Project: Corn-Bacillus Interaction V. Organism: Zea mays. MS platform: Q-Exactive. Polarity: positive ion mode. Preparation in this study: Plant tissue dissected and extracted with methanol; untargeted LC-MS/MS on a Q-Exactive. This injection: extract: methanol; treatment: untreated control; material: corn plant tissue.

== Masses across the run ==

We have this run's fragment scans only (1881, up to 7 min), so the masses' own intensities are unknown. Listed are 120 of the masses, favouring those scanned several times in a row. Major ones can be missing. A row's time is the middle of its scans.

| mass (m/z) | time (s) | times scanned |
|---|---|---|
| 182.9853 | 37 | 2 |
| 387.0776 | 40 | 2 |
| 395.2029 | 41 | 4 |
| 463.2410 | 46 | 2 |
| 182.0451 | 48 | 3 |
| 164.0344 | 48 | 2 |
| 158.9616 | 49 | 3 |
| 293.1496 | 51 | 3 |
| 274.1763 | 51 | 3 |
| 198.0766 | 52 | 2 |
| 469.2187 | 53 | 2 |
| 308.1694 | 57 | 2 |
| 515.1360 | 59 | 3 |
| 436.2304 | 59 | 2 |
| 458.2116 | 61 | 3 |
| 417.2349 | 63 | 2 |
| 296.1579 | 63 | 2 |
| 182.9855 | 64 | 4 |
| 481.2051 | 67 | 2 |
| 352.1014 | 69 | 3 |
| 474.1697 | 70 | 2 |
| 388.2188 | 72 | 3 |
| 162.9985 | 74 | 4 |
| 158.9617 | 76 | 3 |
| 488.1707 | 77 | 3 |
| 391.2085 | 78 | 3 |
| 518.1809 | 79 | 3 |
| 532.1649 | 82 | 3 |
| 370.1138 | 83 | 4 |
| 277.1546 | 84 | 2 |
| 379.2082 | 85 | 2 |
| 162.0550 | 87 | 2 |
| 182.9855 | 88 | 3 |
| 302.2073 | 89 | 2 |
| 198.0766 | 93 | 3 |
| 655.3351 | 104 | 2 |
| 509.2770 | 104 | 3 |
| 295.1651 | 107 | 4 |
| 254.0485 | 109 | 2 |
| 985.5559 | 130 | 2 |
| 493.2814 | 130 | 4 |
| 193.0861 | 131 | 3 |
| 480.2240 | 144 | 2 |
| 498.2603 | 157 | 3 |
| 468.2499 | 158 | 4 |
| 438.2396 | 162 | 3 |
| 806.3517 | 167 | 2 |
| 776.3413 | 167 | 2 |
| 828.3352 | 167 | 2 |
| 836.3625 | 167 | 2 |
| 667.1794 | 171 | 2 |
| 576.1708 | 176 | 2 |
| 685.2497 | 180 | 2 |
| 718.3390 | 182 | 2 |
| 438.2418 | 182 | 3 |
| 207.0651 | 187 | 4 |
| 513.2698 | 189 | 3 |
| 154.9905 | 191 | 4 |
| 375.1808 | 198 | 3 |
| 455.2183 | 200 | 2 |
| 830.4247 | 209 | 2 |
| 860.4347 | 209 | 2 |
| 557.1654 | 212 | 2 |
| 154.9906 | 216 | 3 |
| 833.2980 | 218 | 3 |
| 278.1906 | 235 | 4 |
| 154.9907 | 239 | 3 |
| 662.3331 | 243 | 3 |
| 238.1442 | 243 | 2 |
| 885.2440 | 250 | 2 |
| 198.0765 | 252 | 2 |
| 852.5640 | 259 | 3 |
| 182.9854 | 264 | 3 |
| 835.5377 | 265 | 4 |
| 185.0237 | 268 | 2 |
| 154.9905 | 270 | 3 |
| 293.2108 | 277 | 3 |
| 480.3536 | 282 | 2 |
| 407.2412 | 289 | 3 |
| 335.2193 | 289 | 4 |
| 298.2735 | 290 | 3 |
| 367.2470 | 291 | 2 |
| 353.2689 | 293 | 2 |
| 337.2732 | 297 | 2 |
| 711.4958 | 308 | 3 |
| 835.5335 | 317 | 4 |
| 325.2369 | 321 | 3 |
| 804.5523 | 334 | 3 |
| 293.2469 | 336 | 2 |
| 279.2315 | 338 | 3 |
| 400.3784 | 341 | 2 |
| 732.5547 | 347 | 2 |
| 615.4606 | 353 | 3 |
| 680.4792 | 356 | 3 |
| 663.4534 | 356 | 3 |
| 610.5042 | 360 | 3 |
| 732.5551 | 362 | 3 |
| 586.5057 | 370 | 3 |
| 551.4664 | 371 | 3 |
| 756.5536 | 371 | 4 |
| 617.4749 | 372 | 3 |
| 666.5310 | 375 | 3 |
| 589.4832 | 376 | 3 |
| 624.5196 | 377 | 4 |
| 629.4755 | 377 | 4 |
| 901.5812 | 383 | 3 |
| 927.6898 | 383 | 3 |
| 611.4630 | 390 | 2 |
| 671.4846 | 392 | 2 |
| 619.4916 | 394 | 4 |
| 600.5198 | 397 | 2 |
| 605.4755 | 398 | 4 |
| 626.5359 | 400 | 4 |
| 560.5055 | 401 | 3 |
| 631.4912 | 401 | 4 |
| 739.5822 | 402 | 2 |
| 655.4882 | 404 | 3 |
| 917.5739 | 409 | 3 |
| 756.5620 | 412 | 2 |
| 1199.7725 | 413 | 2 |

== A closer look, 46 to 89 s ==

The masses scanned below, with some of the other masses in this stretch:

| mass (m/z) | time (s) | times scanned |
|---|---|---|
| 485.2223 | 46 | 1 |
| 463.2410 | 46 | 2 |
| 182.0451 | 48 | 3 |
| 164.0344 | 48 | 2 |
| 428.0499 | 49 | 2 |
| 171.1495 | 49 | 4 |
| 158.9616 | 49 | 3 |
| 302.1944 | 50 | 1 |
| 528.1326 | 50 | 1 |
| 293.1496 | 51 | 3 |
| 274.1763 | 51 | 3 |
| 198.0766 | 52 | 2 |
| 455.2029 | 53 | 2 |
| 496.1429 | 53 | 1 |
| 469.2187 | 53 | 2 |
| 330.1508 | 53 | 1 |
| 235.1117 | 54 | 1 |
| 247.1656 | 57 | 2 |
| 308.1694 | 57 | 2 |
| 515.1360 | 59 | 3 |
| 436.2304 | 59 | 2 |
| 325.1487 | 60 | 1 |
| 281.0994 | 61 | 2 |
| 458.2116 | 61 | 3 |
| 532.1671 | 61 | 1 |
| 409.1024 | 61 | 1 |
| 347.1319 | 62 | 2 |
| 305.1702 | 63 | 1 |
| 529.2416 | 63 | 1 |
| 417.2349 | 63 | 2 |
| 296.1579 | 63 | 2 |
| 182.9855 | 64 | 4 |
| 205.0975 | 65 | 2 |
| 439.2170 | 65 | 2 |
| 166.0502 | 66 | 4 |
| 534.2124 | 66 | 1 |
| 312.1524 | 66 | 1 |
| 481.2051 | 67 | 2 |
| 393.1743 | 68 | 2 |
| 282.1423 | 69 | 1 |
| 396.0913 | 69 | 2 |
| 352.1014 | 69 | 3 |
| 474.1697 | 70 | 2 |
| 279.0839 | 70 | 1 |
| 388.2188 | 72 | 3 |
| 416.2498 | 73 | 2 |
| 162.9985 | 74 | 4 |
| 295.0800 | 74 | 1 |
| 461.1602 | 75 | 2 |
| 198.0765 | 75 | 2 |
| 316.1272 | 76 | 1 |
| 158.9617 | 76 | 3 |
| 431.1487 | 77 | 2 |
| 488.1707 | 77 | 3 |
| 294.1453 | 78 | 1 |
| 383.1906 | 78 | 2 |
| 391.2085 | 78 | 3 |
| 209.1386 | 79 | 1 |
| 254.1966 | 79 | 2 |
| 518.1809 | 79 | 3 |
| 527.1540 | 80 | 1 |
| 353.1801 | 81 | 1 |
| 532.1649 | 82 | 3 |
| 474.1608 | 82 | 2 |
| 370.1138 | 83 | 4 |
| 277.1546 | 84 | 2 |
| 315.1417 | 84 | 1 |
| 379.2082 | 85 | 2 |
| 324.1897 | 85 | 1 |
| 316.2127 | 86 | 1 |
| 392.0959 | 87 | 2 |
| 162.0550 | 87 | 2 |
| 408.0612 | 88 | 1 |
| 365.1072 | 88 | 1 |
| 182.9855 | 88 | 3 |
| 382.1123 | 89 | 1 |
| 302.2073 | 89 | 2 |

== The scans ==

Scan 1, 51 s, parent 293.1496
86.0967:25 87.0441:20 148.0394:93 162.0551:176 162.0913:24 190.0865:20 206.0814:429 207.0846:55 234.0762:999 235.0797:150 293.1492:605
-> Neutral losses: C3H9N to 234.0762. Formula candidates: C15H21N2O4+, score 0.72. If right, neutral C15H20N2O4, [M+H]+. If C15H21N2O4+: fragment formulas: 234.0762 C12H12NO4+, 206.0814 C11H12NO3+, 162.0551 C9H8NO2+, 148.0394 C8H6NO2+. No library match.

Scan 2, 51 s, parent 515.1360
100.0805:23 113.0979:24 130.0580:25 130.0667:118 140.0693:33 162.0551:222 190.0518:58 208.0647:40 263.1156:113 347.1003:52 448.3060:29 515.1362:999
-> Formula candidates: C25H22F3N4O3S+, score 0.25. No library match.

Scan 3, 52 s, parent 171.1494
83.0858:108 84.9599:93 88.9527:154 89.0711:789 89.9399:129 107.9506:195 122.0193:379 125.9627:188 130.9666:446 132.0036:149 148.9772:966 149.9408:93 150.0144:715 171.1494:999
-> Tentative composition C9H19N2O+. A better scan would help confirm this. Some main peaks are unassigned, so the spectrum may be mixed.

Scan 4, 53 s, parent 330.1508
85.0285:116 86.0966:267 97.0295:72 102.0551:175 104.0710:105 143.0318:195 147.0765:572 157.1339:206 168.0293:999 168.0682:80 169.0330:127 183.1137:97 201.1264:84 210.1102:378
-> Low-mass fragments fit 147.0765 C5H11N2O3+, 104.0710 C4H10NO2+, 102.0551 C4H8NO2+, 86.0966 C5H12N+, 85.0285 C4H5O2+. Formula: undetermined. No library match.

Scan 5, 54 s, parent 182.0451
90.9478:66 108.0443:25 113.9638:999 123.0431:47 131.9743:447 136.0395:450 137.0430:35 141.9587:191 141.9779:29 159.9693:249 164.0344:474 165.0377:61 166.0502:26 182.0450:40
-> C8H8NO4+; most likely C8H7NO4 as [M+H]+. No structure assigned. Some main peaks are unassigned, so the spectrum may be mixed.

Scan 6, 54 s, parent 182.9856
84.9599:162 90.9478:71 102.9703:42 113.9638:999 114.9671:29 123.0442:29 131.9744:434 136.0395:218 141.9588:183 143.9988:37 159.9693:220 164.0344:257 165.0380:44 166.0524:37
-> Likely inorganic or metal-containing ion. (p = 0.80)

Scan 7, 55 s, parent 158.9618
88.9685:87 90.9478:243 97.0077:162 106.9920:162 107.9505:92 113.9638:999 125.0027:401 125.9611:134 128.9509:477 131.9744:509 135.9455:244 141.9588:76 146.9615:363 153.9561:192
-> Likely salt cluster ion. (p = 0.80)

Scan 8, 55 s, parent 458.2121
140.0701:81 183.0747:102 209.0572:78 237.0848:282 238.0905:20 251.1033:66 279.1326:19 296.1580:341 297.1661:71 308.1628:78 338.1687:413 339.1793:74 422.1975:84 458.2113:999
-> Tentative composition C18H33N3NaO9+. (p = 0.63).
Fragment ions:
  m/z 140.0701 C7H10NO2+
  m/z 183.0747 C6H12N2NaO3+
  m/z 237.0848 C9H14N2NaO4+
  m/z 279.1326 C12H20N2NaO4+
  m/z 296.1580 C12H23N3NaO4+
  m/z 308.1628 C17H24O5+•
  m/z 338.1687 C14H25N3NaO5+
  m/z 339.1793 C16H28NaO6+
  m/z 458.2113 C18H33N3NaO9+ precursor

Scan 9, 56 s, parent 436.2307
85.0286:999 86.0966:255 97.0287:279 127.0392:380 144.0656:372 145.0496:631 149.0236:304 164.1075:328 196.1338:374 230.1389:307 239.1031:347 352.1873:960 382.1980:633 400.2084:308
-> Tentative composition C18H34N3O9+. A better scan would help confirm this. (p = 0.66).
Fragment ions:
  m/z 85.0286 C4H5O2+
  m/z 86.0966 C5H12N+
  m/z 97.0287 C5H5O2+
  m/z 127.0392 C6H7O3+
  m/z 144.0656 C6H10NO3+
  m/z 145.0496 C6H9O4+
  m/z 149.0236 C8H5O3+
  m/z 164.1075 C10H14NO+
  m/z 196.1338 C11H18NO2+
  m/z 230.1389 C11H20NO4+
  m/z 239.1031 C11H15N2O4+
  m/z 352.1873 C17H26N3O5+
  m/z 382.1980 C18H28N3O6+
  m/z 400.2084 C18H30N3O7+

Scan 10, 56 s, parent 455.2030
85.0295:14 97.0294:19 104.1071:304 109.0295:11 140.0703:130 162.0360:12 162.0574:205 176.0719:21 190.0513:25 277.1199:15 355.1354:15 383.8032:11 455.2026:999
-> Low-mass fragments fit 104.1071 C5H14NO+, 97.0294 C5H5O2+. Formula: undetermined. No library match.

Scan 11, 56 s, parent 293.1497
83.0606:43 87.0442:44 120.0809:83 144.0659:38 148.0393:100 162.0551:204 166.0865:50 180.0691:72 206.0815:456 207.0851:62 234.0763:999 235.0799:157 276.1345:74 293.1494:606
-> Tentative composition C15H21N2O4+. (p = 0.56).
Fragment ions:
  m/z 83.0606 C4H7N2+
  m/z 87.0442 C4H7O2+
  m/z 120.0809 C8H10N+
  m/z 148.0393 C8H6NO2+
  m/z 162.0551 C9H8NO2+
  m/z 166.0865 C9H12NO2+
  m/z 206.0815 C11H12NO3+
  m/z 234.0763 C12H12NO4+
  m/z 293.1494 C15H21N2O4+ precursor

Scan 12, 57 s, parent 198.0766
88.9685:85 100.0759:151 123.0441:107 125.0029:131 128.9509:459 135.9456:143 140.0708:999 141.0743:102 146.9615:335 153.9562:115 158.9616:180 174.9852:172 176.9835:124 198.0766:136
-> Tentative composition C9H12NO4+. A better scan would help confirm this. Some main peaks are unassigned, so the spectrum may be mixed.

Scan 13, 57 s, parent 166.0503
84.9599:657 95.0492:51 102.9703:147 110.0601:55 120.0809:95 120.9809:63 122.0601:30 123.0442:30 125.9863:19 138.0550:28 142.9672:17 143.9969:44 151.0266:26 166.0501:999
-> Likely calcium adduct ion: CaC2H12N3O3+. (p = 0.59)

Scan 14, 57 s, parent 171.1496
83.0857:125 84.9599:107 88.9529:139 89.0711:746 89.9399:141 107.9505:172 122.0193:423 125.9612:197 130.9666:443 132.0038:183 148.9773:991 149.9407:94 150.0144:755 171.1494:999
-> Tentative composition C9H19N2O+. A better scan would help confirm this. Some main peaks are unassigned, so the spectrum may be mixed.

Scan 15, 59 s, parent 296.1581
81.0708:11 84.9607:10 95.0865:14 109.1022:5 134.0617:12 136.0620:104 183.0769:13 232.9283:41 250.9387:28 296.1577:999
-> Composition C12H23N3NaO4+; not identified further. Another ion of the same compound would help confirm this.

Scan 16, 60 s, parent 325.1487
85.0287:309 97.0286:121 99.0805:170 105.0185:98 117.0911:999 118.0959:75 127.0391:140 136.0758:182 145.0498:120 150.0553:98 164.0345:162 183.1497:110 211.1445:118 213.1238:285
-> C13H25O9+; most likely C13H24O9 as [M+H]+. No structure assigned. Another ion of the same compound would help confirm this. (p = 0.92).
Fragment ions:
  m/z 85.0287 C4H5O2+
  m/z 97.0286 C5H5O2+
  m/z 99.0805 C6H11O+
  m/z 105.0185 C3H5O4+
  m/z 117.0911 C6H13O2+
  m/z 127.0391 C6H7O3+
  m/z 145.0498 C6H9O4+

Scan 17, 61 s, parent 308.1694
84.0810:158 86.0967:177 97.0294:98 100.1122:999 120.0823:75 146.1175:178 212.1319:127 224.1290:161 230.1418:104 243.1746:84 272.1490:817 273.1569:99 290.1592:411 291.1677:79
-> Tentative composition C13H26NO7+. (p = 0.56).
Fragment ions:
  m/z 84.0810 C5H10N+
  m/z 86.0967 C5H12N+
  m/z 97.0294 C5H5O2+
  m/z 100.1122 C6H14N+
  m/z 146.1175 C7H16NO2+
  m/z 224.1290 C12H18NO3+
  m/z 272.1490 C13H22NO5+
  m/z 290.1592 C13H24NO6+

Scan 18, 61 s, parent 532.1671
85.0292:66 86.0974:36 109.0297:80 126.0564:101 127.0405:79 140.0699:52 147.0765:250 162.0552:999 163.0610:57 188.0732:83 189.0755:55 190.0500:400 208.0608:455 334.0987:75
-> C22H30NO14+; most likely C22H29NO14 as [M+H]+. No structure assigned. (p = 0.93).
Fragment ions:
  m/z 85.0292 C4H5O2+
  m/z 140.0699 C7H10NO2+
  m/z 162.0552 C9H8NO2+
  m/z 189.0755 C8H13O5+
  m/z 190.0500 C10H8NO3+
  m/z 208.0608 C10H10NO4+
  m/z 334.0987 C9H20NO12+

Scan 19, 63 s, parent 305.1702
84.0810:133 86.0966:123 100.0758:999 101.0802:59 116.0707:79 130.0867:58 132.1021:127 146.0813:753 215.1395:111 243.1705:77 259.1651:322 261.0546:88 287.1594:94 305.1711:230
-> C13H25N2O6+; most likely C13H24N2O6 as [M+H]+. No structure assigned. (p = 0.97).
Chance of each structure for C13H24N2O6 [M+H]+:
  CCC(C)C(NC(=O)C(NC(C)C(=O)O)C(C)O)C(=O)O (in silico): 0.05
  CCC(C)C(NC(=O)C(C)NC(C(=O)O)C(C)O)C(=O)O (in silico): 0.05
  other: 0.90
Fragment ions:
  m/z 84.0810 C5H10N+
  m/z 86.0966 C5H12N+
  m/z 100.0758 C5H10NO+
  m/z 116.0707 C5H10NO2+
  m/z 130.0867 C6H12NO2+
  m/z 132.1021 C6H14NO2+
  m/z 146.0813 C6H12NO3+
  m/z 215.1395 C10H19N2O3+
  m/z 243.1705 C12H23N2O3+
  m/z 259.1651 C12H23N2O4+
  m/z 287.1594 C13H23N2O5+
  m/z 305.1711 C13H25N2O6+ precursor

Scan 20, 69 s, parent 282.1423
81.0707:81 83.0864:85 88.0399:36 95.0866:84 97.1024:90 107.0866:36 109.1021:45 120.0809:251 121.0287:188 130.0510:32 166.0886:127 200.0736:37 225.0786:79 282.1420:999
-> Low-mass fragments fit 95.0866 C7H11+, 88.0399 C3H6NO2+, 83.0864 C6H11+, 81.0707 C6H9+. Formula: undetermined. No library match.

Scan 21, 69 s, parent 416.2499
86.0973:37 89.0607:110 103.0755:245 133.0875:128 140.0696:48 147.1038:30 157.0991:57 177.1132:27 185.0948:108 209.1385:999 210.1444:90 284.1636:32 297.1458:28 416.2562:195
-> Tentative composition C17H38NO10+. This spectrum alone may not be enough to confirm it. (p = 0.55).
Fragment ions:
  m/z 89.0607 C4H9O2+
  m/z 103.0755 C5H11O2+
  m/z 209.1385 C9H21O5+

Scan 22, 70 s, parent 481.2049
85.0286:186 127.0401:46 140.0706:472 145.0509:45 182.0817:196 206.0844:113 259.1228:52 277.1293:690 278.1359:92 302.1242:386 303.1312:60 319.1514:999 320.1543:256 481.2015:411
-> Tentative composition C19H33N2O12+. A better scan would help confirm this. (p = 0.62).
Fragment ions:
  m/z 85.0286 C4H5O2+
  m/z 127.0401 C6H7O3+
  m/z 140.0706 C7H10NO2+
  m/z 182.0817 C9H12NO3+
  m/z 206.0844 C14H10N2+•
  m/z 259.1228 C18H15N2+
  m/z 277.1293 C12H21O7+
  m/z 302.1242 C13H20NO7+
  m/z 319.1514 C13H23N2O7+
  m/z 481.2015 C19H33N2O12+ precursor

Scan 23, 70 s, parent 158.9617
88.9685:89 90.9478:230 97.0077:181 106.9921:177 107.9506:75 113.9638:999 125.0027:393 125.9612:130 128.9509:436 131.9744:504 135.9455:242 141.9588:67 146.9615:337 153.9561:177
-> Likely salt cluster ion. (p = 0.80)

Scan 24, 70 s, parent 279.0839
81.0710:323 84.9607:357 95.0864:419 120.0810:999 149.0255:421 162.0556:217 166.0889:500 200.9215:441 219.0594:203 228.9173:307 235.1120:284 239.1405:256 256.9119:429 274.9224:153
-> Low-mass fragments fit 120.0810 C8H10N+, 95.0864 C7H11+. Formula: undetermined. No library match.

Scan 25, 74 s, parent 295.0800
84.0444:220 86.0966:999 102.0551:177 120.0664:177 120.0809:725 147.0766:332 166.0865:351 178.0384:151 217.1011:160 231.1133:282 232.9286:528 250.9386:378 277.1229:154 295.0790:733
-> Likely inorganic or metal-containing ion. A better scan would help confirm this. (p = 0.77)

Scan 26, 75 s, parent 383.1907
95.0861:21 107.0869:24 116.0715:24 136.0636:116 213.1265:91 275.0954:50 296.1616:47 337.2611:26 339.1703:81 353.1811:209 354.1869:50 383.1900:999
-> C15H28N4NaO6+; most likely C15H28N4O6 as [M+Na]+. No structure assigned. (p = 0.75).
Fragment ions:
  m/z 95.0861 C7H11+
  m/z 116.0715 C5H10NO2+
  m/z 136.0636 C7H8N2O+•
  m/z 213.1265 C13H15N3+•
  m/z 275.0954 C7H16N4NaO6+
  m/z 296.1616 C14H22N3O4+
  m/z 353.1811 C14H26N4NaO5+
  m/z 383.1900 C15H28N4NaO6+ precursor

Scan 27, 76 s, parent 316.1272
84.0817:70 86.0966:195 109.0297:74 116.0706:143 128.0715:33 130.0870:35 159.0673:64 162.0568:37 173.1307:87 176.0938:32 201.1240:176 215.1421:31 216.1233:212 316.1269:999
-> [M+Na]+ of C14H19N3O4; probably Phe-Gln, NC(=O)CCC(NC(=O)C(N)Cc1ccccc1)C(=O)O or a near isomer. Another ion of the same compound would help confirm this. (p = 0.72).
Fragment ions:
  m/z 84.0817 C5H10N+
  m/z 86.0966 C5H12N+
  m/z 116.0706 C5H10NO2+
  m/z 128.0715 C6H10NO2+
  m/z 130.0870 C6H12NO2+
  m/z 159.0673 C10H9NO+•
  m/z 176.0938 C10H12N2O+•
  m/z 215.1421 C13H17N3+•
  m/z 216.1233 C10H18NO4+
  m/z 316.1269 C14H19N3NaO4+ precursor

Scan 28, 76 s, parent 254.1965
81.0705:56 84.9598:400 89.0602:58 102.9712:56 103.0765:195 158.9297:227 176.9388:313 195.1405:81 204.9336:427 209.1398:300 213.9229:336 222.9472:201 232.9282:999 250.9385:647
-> Tentative composition C11H28NO5+. A better scan would help confirm this. Some main peaks are unassigned, so the spectrum may be mixed.

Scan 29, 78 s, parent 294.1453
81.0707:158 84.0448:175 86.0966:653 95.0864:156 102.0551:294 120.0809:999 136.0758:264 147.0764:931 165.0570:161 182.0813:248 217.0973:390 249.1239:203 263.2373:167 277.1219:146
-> Elutes with scan 27, and the two masses fit one molecule, C14H19N3O4, as [M+Na]+ there and [M+H]+ here. [M+H]+ of C14H19N3O4; probably Phe-Gln, NC(=O)CCC(NC(=O)C(N)Cc1ccccc1)C(=O)O or a near isomer. (p = 0.75).
Fragment ions:
  m/z 81.0707 C6H9+
  m/z 84.0448 C4H6NO+
  m/z 86.0966 C5H12N+
  m/z 95.0864 C7H11+
  m/z 102.0551 C4H8NO2+
  m/z 120.0809 C8H10N+
  m/z 136.0758 C8H10NO+
  m/z 147.0764 C5H11N2O3+
  m/z 165.0570 C12H7N+•
  m/z 182.0813 C9H12NO3+
  m/z 217.0973 C12H13N2O2+
  m/z 249.1239 C13H17N2O3+

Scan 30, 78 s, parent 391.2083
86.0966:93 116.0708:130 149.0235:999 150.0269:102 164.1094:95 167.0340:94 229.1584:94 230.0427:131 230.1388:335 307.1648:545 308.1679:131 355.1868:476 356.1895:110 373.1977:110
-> C17H31N2O8+; most likely C17H30N2O8 as [M+H]+. No structure assigned. A better scan would help confirm this. (p = 0.90).
Chance of each structure for C17H30N2O8 [M+H]+:
  CC(C)CC(NCC(=O)C(O)C(O)C(O)CO)C(=O)N1CCCC1C(=O)O (in silico): 0.13
  other: 0.87
Fragment ions:
  m/z 86.0966 C5H12N+
  m/z 116.0708 C5H10NO2+
  m/z 149.0235 C8H5O3+
  m/z 167.0340 C8H7O4+
  m/z 229.1584 C16H21O+
  m/z 230.0427 C9H10O7+•
  m/z 230.1388 C11H20NO4+
  m/z 307.1648 C16H23N2O4+
  m/z 355.1868 C17H27N2O6+
  m/z 373.1977 C17H29N2O7+

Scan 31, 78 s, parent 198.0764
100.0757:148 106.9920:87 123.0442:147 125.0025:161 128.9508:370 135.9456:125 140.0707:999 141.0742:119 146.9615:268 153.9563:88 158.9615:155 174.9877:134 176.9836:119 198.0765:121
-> Tentative composition C9H12NO4+. A better scan would help confirm this. Some main peaks are unassigned, so the spectrum may be mixed.

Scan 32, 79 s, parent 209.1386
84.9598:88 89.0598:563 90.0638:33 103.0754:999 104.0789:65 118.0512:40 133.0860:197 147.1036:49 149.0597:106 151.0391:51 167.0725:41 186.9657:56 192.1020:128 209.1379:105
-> [M+H]+ of C9H20O5; best candidate, uncertain: COCCOCCOCCOCCO. (p = 0.68).
Chance of each structure for C9H20O5 [M+H]+:
  COCCOCCOCCOCCO: 0.68
  other: 0.32
Fragment ions:
  m/z 89.0598 C4H9O2+
  m/z 103.0754 C5H11O2+
  m/z 133.0860 C6H13O3+
  m/z 209.1379 C9H21O5+ precursor

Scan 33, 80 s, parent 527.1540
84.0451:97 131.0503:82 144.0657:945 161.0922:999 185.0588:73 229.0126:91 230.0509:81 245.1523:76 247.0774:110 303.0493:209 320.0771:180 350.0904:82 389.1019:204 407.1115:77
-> Low-mass fragments fit 144.0657 C6H10NO3+, 84.0451 C4H6NO+. Formula: undetermined. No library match.

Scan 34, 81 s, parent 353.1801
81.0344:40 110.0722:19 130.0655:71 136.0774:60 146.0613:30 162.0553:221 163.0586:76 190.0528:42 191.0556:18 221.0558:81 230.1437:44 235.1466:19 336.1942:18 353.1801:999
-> Low-mass fragments fit 130.0655 C9H8N+, 81.0344 C5H5O+. Formula: undetermined. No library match.

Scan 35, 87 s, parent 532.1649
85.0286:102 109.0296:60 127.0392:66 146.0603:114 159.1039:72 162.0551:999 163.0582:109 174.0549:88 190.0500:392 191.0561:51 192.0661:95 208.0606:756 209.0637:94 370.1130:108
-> C22H30NO14+; most likely C22H29NO14 as [M+H]+. No structure assigned. (p = 0.95).
Fragment ions:
  m/z 85.0286 C4H5O2+
  m/z 127.0392 C6H7O3+
  m/z 146.0603 C9H8NO+
  m/z 162.0551 C9H8NO2+
  m/z 174.0549 C10H8NO2+
  m/z 190.0500 C10H8NO3+
  m/z 192.0661 C10H10NO3+
  m/z 208.0606 C10H10NO4+
  m/z 370.1130 C16H20NO9+

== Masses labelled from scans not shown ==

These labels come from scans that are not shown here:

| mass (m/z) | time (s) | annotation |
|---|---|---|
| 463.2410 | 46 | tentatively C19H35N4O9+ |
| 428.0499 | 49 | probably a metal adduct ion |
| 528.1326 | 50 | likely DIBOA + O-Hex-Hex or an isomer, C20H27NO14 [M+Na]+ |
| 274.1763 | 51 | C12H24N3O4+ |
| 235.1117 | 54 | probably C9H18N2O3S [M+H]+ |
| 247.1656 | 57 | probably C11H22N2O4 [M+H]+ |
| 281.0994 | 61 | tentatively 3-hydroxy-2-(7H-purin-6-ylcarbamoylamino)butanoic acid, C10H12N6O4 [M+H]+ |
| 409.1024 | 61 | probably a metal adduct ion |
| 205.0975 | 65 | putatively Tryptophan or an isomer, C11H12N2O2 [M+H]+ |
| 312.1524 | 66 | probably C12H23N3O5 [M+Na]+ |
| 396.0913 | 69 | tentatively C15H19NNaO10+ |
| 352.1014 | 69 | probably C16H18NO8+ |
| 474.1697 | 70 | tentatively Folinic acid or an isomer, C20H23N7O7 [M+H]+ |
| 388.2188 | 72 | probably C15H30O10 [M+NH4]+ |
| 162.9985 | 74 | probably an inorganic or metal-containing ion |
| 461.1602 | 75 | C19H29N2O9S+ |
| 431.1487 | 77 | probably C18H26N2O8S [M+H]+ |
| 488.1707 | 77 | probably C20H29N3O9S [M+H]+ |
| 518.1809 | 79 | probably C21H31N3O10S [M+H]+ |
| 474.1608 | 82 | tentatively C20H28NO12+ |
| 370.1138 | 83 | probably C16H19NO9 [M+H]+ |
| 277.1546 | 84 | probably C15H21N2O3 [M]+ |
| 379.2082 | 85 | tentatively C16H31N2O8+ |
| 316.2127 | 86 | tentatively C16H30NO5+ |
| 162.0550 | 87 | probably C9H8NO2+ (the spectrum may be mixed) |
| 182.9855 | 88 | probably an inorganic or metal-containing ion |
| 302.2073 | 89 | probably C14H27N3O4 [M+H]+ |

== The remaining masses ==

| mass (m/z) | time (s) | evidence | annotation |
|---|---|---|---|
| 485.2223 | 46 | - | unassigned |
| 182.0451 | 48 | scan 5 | probably C8H7NO4 [M+H]+ (the spectrum may be mixed) |
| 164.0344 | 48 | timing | probably [M+H-H2O]+ of the molecule that gives 182.0451 (C8H7NO4) |
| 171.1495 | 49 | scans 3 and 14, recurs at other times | tentatively C9H19N2O+ (the spectrum may be mixed) (perhaps background, or a peak's tail) |
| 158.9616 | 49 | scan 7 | probably a salt cluster ion |
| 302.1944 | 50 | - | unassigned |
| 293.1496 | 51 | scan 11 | tentatively C15H21N2O4+ |
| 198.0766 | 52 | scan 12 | tentatively C9H12NO4+ (the spectrum may be mixed) |
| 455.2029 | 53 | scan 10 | unassigned |
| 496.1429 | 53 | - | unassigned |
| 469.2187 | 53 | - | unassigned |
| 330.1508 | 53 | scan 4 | unassigned |
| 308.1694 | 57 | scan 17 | tentatively C13H26NO7+ |
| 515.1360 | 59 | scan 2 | unassigned |
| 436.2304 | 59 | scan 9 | tentatively C18H34N3O9+ |
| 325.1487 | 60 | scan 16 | probably C13H24O9 [M+H]+ |
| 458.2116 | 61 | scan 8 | tentatively C18H33N3NaO9+ |
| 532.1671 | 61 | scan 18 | probably C22H29NO14 [M+H]+ |
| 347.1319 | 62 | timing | probably [M+Na]+ of the molecule that gives 325.1487 (C13H24O9) |
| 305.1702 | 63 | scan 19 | probably C13H24N2O6 [M+H]+ |
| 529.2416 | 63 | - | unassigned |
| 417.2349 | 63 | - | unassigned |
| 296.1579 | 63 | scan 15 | probably C12H23N3NaO4+ |
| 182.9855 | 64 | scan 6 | probably an inorganic or metal-containing ion |
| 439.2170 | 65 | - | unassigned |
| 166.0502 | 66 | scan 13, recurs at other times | probably a calcium adduct ion (perhaps background, or a peak's tail) |
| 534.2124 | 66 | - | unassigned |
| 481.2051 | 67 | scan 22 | tentatively C19H33N2O12+ |
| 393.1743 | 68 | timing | probably [M+Na]+ of the molecule that gives 388.2188 (C15H30O10) |
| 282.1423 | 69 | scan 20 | unassigned |
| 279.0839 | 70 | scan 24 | unassigned |
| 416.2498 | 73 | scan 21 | tentatively C17H38NO10+ |
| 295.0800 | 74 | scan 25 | probably an inorganic or metal-containing ion |
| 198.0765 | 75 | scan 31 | tentatively C9H12NO4+ (the spectrum may be mixed) |
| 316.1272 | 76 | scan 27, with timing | probably [M+Na]+ of the molecule that gives 294.1453 (likely Phe-Gln or an isomer) |
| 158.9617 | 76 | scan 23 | probably a salt cluster ion |
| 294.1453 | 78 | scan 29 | likely Phe-Gln or an isomer, C14H19N3O4 [M+H]+ |
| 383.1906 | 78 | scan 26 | probably C15H28N4O6 [M+Na]+ |
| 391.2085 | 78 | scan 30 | probably C17H30N2O8 [M+H]+ |
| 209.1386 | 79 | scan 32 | tentatively COCCOCCOCCOCCO, C9H20O5 [M+H]+, usually a lab contaminant |
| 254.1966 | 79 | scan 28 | tentatively C11H28NO5+ (the spectrum may be mixed) |
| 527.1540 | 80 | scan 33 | unassigned |
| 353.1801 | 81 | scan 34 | unassigned |
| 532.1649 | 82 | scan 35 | probably C22H29NO14 [M+H]+ |
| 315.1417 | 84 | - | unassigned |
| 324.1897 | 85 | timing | probably [M+Na]+ of the molecule that gives 302.2073 (C14H27N3O4) |
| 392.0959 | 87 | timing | probably [M+Na]+ of the molecule that gives 370.1138 (C16H19NO9) |
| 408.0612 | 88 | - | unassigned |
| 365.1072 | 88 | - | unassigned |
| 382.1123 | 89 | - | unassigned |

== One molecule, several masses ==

- At 48 s, 2 masses probably come from one molecule, C8H7NO4: 182.0451 [M+H]+ and 164.0344 [M+H-H2O]+.
- At 60 s, 2 masses probably come from one molecule, C13H24O9: 325.1487 [M+H]+ and 347.1319 [M+Na]+.
- At 72 s, 2 masses probably come from one molecule, C15H30O10: 388.2188 [M+NH4]+ and 393.1743 [M+Na]+.
- At 78 s, 2 masses probably come from one molecule, likely Phe-Gln or an isomer (C14H19N3O4): 294.1453 [M+H]+ and 316.1272 [M+Na]+.
- At 83 s, 2 masses probably come from one molecule, C16H19NO9: 370.1138 [M+H]+ and 392.0959 [M+Na]+.
- At 89 s, 2 masses probably come from one molecule, C14H27N3O4: 302.2073 [M+H]+ and 324.1897 [M+Na]+.